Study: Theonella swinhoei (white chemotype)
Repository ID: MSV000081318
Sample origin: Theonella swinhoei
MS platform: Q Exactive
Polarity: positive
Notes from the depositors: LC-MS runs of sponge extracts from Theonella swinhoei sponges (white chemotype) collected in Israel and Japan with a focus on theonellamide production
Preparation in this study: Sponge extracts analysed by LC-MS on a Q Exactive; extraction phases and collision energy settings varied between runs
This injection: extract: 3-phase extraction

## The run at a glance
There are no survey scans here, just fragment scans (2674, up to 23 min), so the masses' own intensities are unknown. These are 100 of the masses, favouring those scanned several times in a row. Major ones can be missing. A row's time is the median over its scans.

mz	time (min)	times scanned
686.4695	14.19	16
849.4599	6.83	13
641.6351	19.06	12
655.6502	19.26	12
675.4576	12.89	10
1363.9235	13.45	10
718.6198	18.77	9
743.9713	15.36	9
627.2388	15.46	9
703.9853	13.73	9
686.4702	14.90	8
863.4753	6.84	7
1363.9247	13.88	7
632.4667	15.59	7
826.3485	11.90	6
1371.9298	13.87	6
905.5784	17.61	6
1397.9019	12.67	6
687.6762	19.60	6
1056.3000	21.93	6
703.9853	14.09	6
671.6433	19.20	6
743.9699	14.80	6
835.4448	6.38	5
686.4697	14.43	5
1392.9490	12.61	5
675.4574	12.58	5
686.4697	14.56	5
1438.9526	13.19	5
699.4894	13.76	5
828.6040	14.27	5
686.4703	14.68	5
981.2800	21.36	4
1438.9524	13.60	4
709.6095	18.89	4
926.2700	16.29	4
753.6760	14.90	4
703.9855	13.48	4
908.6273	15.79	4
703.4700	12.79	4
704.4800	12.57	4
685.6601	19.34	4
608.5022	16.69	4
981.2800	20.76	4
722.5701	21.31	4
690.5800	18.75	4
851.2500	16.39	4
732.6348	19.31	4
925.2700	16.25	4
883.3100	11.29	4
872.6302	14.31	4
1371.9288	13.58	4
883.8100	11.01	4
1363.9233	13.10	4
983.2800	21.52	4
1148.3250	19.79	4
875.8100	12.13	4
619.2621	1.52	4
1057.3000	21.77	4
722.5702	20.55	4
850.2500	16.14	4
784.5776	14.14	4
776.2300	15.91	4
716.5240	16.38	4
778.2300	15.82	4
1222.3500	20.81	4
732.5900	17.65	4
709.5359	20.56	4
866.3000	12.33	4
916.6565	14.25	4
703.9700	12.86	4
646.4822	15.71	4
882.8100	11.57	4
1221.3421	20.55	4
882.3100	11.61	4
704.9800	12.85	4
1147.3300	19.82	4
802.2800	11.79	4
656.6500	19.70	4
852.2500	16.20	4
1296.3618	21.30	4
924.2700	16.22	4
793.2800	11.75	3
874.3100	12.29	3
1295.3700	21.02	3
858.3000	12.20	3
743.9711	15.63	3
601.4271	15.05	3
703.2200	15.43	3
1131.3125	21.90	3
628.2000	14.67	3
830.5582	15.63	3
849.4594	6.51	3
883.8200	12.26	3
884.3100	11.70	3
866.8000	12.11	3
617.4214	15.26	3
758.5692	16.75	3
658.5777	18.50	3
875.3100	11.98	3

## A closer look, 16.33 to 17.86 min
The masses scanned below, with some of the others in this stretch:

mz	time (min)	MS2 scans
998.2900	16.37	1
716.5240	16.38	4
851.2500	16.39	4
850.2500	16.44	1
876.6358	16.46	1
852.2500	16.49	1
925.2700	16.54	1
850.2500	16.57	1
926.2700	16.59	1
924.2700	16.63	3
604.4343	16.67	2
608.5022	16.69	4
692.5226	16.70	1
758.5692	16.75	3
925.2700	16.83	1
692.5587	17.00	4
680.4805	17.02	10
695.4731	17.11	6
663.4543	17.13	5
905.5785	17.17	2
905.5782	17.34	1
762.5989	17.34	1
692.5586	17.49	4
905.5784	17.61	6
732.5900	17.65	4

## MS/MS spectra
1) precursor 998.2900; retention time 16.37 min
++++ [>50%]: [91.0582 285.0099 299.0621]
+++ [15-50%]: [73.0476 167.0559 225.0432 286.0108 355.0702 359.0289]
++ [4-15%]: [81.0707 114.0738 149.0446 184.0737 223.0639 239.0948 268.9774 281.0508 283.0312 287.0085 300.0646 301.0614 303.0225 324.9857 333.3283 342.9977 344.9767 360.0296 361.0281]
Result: Reads as siloxane background ion.

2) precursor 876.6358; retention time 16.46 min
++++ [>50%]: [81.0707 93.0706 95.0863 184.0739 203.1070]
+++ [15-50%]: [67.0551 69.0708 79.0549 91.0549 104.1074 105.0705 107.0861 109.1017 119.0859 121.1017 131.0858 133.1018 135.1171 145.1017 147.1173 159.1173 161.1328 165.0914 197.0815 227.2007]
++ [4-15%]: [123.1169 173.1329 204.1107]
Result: By mass alone: 173.1329 C13H17+, 161.1328 C12H17+, 159.1173 C12H15+, 147.1173 C11H15+, 145.1017 C11H13+, 135.1171 C10H15+, 133.1018 C10H13+, 131.0858 C10H11+, 123.1169 C9H15+, 119.0859 C9H11+, 109.1017 C8H13+, 107.0861 C8H11+, 105.0705 C8H9+, 104.1074 C5H14NO+, 95.0863 C7H11+, 93.0706 C7H9+, 91.0549 C7H7+, 81.0707 C6H9+, 79.0549 C6H7+, 69.0708 C5H9+, 67.0551 C5H7+. Often a marker: 104.1074 (choline), 91.0549 (benzyl or tropylium); isomers are possible. No formula scored well. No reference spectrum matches.

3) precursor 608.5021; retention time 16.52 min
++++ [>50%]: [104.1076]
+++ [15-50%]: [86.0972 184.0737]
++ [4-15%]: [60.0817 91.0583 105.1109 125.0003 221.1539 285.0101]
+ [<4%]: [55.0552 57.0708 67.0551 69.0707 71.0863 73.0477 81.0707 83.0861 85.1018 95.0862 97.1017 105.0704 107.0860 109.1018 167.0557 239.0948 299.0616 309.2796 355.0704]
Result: Tentatively the lipid LPC O-25:0 (C33H70NO6P, [M+H]+).
Peak assignments:
- 221.1539 = C14H21O2+
- 184.0737 = C5H15NO4P+
- 125.0003 = C2H6O4P+
- 104.1076 = C5H14NO+
- 86.0972 = C5H12N+
- 60.0817 = C3H10N+

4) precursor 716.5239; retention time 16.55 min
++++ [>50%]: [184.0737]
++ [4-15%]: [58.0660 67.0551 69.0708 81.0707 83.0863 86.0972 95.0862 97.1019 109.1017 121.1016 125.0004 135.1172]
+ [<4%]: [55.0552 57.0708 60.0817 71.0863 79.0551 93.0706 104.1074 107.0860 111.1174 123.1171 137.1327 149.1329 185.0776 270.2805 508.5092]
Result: Composition C39H75NO8P+; not identified further. Class: Glycerophospholipids.
Peak assignments:
- 184.0737 = C5H15NO4P+
- 135.1172 = C10H15+
- 125.0004 = C2H6O4P+
- 109.1017 = C8H13+
- 97.1019 = C7H13+
- 95.0862 = C7H11+
- 86.0972 = C5H12N+
- 83.0863 = C6H11+
- 81.0707 = C6H9+
- 69.0708 = C5H9+
- 67.0551 = C5H7+
- 58.0660 = C3H8N+

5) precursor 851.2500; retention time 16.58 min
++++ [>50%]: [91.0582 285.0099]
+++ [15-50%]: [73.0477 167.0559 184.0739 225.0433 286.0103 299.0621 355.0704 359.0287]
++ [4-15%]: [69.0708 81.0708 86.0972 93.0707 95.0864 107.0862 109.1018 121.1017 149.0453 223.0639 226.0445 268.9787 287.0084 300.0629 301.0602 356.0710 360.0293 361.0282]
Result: Reads as siloxane background ion.

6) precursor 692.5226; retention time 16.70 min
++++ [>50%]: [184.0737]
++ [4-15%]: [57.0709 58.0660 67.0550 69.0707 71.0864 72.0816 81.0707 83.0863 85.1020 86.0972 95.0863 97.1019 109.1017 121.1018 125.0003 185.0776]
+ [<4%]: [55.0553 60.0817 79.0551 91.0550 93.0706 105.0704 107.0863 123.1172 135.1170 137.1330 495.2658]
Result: PC 29:0, C37H74NO8P, [M+H]+; phosphatidylcholine by its class-specific fragments. Only the total of carbons and double bonds is known.
Peak assignments:
- 184.0737 = C5H15NO4P+
- 125.0003 = C2H6O4P+
- 109.1017 = C8H13+
- 97.1019 = C7H13+
- 95.0863 = C7H11+
- 86.0972 = C5H12N+
- 85.1020 = C6H13+
- 83.0863 = C6H11+
- 81.0707 = C6H9+
- 72.0816 = C4H10N+
- 71.0864 = C5H11+
- 69.0707 = C5H9+
- 67.0550 = C5H7+
- 58.0660 = C3H8N+
- 57.0709 = C4H9+

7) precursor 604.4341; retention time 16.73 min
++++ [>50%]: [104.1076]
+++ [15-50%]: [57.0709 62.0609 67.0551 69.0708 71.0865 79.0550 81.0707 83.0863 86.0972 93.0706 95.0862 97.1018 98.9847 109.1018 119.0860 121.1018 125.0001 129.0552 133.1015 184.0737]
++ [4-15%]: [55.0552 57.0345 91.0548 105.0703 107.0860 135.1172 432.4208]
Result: Tentative formulas, best first: C32H63NO7P+, score 0.77. The first would be C32H62NO7P as [M+H]+. Assuming C32H63NO7P+: fragments: 432.4208 C29H54NO+, 184.0737 C5H15NO4P+, 135.1172 C10H15+, 133.1015 C10H13+, 129.0552 C6H9O3+, 125.0001 C2H6O4P+, 119.0860 C9H11+, 109.1018 C8H13+, 107.0860 C8H11+, 105.0703 C8H9+, 104.1076 C5H14NO+, 98.9847 H4O4P+, 97.1018 C7H13+, 95.0862 C7H11+, 93.0706 C7H9+, 91.0548 C7H7+, 86.0972 C5H12N+, 83.0863 C6H11+, 81.0707 C6H9+, 79.0550 C6H7+, 71.0865 C5H11+, 69.0708 C5H9+, 67.0551 C5H7+, 62.0609 C2H8NO+, 57.0709 C4H9+, 57.0345 C3H5O+, 55.0552 C4H7+. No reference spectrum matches.

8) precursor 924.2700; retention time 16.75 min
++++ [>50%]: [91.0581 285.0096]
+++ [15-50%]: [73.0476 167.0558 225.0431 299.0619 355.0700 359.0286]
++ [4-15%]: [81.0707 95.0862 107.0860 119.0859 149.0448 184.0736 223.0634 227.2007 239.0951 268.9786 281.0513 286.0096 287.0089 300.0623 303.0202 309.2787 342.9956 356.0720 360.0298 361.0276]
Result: Reads as siloxane background ion.

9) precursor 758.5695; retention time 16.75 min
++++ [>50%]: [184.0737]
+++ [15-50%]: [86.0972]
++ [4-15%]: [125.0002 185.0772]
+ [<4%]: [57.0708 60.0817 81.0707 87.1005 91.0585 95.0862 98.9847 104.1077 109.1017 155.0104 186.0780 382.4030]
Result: Lipid: PC 34:2 (C42H80NO8P, [M+H]+). Only the total of carbons and double bonds is known.
Peak assignments:
- 184.0737 = C5H15NO4P+
- 125.0002 = C2H6O4P+
- 86.0972 = C5H12N+

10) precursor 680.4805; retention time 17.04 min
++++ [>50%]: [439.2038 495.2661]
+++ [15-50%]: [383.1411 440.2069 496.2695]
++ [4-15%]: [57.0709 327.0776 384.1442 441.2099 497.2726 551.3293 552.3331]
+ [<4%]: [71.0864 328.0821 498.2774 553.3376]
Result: Tentative composition C42H67NO4P+.
Peak assignments:
- 551.3293 = C34H48O4P+ (loss of C8H19N)
- 495.2661 = C30H40O4P+ (loss of C12H27N)
- 439.2038 = C26H32O4P+
- 383.1411 = C22H24O4P+
- 57.0709 = C4H9+

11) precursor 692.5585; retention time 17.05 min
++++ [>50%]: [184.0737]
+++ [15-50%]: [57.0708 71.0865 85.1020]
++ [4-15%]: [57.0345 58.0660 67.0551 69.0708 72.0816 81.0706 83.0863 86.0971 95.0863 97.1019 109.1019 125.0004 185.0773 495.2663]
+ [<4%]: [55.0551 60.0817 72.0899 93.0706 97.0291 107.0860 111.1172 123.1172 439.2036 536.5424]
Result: Lipid: PC O-30:0 (C38H78NO7P, [M+H]+). Sum composition; the individual chains are not resolved.
Peak assignments:
- 184.0737 = C5H15NO4P+
- 125.0004 = C2H6O4P+
- 109.1019 = C8H13+
- 97.1019 = C7H13+
- 95.0863 = C7H11+
- 86.0971 = C5H12N+
- 85.1020 = C6H13+
- 83.0863 = C6H11+
- 81.0706 = C6H9+
- 72.0816 = C4H10N+
- 71.0865 = C5H11+
- 69.0708 = C5H9+
- 67.0551 = C5H7+
- 58.0660 = C3H8N+
- 57.0708 = C4H9+
- 57.0345 = C3H5O+

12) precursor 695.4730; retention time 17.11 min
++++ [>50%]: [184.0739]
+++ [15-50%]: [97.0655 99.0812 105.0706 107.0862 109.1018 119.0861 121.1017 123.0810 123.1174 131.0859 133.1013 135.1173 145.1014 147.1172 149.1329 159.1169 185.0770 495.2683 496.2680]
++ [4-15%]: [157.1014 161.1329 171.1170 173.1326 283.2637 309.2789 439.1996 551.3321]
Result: By mass alone: 173.1326 C13H17+, 171.1170 C13H15+, 161.1329 C12H17+, 159.1169 C12H15+, 157.1014 C12H13+, 149.1329 C11H17+, 147.1172 C11H15+, 145.1014 C11H13+, 135.1173 C10H15+, 133.1013 C10H13+, 131.0859 C10H11+, 123.1174 C9H15+, 123.0810 C8H11O+, 119.0861 C9H11+, 109.1018 C8H13+, 107.0862 C8H11+, 105.0706 C8H9+, 99.0812 C6H11O+, 97.0655 C6H9O+. No formula scored well. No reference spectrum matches.

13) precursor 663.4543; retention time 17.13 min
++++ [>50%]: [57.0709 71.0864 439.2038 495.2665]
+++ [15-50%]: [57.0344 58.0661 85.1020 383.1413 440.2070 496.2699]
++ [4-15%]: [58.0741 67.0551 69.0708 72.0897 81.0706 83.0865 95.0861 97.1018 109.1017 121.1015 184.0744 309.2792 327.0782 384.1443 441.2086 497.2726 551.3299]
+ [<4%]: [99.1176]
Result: Tentatively Tris(2,4-di-tert-butylphenyl)phosphate, CC(C)(C)c1ccc(OP(=O)(Oc2ccc(C(C)(C)C)cc2C(C)(C)C)Oc2ccc(C(C)(C)C)cc2C(C)(C)C)c(C(C)(C)C)c1 or a related isomer (C42H63O4P, [M+H]+).
Structure candidates for C42H63O4P [M+H]+, most likely first:
- Tris(2,4-di-tert-butylphenyl)phosphate, CC(C)(C)c1ccc(OP(=O)(Oc2ccc(C(C)(C)C)cc2C(C)(C)C)Oc2ccc(C(C)(C)C)cc2C(C)(C)C)c(C(C)(C)C)c1, p=0.20
- tris(3,5-ditert-butylphenyl) phosphate, CC(C)(C)c1cc(OP(=O)(Oc2cc(C(C)(C)C)cc(C(C)(C)C)c2)Oc2cc(C(C)(C)C)cc(C(C)(C)C)c2)cc(C(C)(C)C)c1, p=0.04
- something else, p=0.76
Peak assignments:
- 551.3299 = C34H48O4P+ (loss of C8H16)
- 495.2665 = C30H40O4P+ (loss of C12H24)
- 439.2038 = C26H32O4P+
- 383.1413 = C22H24O4P+
- 327.0782 = C18H16O4P+
- 109.1017 = C8H13+
- 97.1018 = C7H13+
- 95.0861 = C7H11+
- 85.1020 = C6H13+
- 83.0865 = C6H11+
- 81.0706 = C6H9+
- 71.0864 = C5H11+
- 69.0708 = C5H9+
- 67.0551 = C5H7+
- 57.0709 = C4H9+
- 57.0344 = C3H5O+

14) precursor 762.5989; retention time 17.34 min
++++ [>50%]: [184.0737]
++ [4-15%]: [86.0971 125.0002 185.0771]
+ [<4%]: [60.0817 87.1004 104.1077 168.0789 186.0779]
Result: Lipid: PC 34:0 (C42H84NO8P, [M+H]+).
Peak assignments:
- 184.0737 = C5H15NO4P+
- 125.0002 = C2H6O4P+
- 86.0971 = C5H12N+

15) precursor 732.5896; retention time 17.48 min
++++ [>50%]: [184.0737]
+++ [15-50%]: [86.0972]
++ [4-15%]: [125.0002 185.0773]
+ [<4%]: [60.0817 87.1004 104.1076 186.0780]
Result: ether phosphatidylcholine; PC O-33:1; C41H82NO7P; [M+H]+. Only the total of carbons and double bonds is known.
Peak assignments:
- 184.0737 = C5H15NO4P+
- 125.0002 = C2H6O4P+
- 86.0972 = C5H12N+

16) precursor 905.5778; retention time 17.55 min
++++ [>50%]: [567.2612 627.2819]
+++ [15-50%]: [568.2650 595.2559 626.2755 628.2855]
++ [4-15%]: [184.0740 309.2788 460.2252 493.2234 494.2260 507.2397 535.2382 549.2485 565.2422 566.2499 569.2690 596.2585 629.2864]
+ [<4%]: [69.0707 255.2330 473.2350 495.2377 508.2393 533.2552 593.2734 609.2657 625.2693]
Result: Tentative composition C55H77N4O7+.
Peak assignments:
- 627.2819 = C35H39N4O7+
- 626.2755 = C35H38N4O7+•
- 595.2559 = C34H35N4O6+
- 567.2612 = C33H35N4O5+
- 460.2252 = C27H30N3O4+

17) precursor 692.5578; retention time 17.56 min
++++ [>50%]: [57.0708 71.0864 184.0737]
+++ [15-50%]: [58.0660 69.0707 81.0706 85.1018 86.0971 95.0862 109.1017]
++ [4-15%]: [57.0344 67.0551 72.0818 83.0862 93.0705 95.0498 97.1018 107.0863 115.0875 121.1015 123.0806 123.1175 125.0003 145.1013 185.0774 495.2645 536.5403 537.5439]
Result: ether phosphatidylcholine; PC O-30:0; C38H78NO7P; [M+H]+.
Peak assignments:
- 536.5403 = C35H70NO2+ (loss of C3H9O5P)
- 184.0737 = C5H15NO4P+
- 145.1013 = C11H13+
- 125.0003 = C2H6O4P+
- 123.1175 = C9H15+
- 123.0806 = C8H11O+
- 109.1017 = C8H13+
- 107.0863 = C8H11+
- 97.1018 = C7H13+
- 95.0862 = C7H11+
- 95.0498 = C6H7O+
- 93.0705 = C7H9+
- 86.0971 = C5H12N+
- 85.1018 = C6H13+
- 83.0862 = C6H11+
- 81.0706 = C6H9+
- 72.0818 = C4H10N+
- 71.0864 = C5H11+
- 69.0707 = C5H9+
- 67.0551 = C5H7+
- 58.0660 = C3H8N+
- 57.0708 = C4H9+
- 57.0344 = C3H5O+

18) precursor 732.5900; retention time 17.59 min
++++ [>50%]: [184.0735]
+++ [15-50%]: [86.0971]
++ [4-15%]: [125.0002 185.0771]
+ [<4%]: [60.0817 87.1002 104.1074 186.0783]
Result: [M+H]+ of PC O-33:1, C41H82NO7P (rule-based lipid annotation). Sum composition; the individual chains are not resolved.
Peak assignments:
- 184.0735 = C5H15NO4P+
- 125.0002 = C2H6O4P+
- 86.0971 = C5H12N+

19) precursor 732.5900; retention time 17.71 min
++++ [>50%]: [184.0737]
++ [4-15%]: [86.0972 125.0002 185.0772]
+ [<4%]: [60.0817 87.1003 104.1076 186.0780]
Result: Level 3: PC O-33:1 | C41H82NO7P | [M+H]+. Only the total of carbons and double bonds is known.
Peak assignments:
- 184.0737 = C5H15NO4P+
- 125.0002 = C2H6O4P+
- 86.0972 = C5H12N+

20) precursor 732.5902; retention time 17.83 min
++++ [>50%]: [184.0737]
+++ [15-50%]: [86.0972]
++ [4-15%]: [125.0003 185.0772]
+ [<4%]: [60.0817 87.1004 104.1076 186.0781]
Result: Lipid: PC O-33:1 (C41H82NO7P, [M+H]+). Sum composition; the individual chains are not resolved.
Peak assignments:
- 184.0737 = C5H15NO4P+
- 125.0003 = C2H6O4P+
- 86.0972 = C5H12N+

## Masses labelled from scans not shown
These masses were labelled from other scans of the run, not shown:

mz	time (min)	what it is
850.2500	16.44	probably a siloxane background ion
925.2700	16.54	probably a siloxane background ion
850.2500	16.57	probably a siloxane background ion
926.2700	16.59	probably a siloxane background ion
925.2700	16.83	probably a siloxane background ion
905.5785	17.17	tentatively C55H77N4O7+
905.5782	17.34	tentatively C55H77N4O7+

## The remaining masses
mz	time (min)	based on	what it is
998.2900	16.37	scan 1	probably a siloxane background ion
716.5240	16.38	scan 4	C39H75NO8P+
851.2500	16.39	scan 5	probably a siloxane background ion
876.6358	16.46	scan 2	unassigned
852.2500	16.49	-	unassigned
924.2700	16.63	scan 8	probably a siloxane background ion
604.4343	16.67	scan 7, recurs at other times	unassigned (perhaps background, or a peak's tail)
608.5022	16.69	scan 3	tentatively LPC O-25:0, C33H70NO6P [M+H]+
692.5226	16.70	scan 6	PC 29:0, C37H74NO8P [M+H]+
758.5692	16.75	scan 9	PC 34:2, C42H80NO8P [M+H]+
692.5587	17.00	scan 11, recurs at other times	PC O-30:0, C38H78NO7P [M+H]+ (perhaps background, or a peak's tail)
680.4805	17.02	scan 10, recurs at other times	tentatively C42H67NO4P+ (perhaps background, or a peak's tail)
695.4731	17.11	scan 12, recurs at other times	unassigned (perhaps background, or a peak's tail)
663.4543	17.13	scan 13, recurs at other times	tentatively Tris(2,4-di-tert-butylphenyl)phosphate or an isomer, C42H63O4P [M+H]+, usually a lab contaminant (perhaps background, or a peak's tail)
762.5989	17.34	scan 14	PC 34:0, C42H84NO8P [M+H]+
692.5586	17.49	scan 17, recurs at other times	PC O-30:0, C38H78NO7P [M+H]+ (perhaps background, or a peak's tail)
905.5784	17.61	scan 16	tentatively C55H77N4O7+
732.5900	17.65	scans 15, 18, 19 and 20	PC O-33:1, C41H82NO7P [M+H]+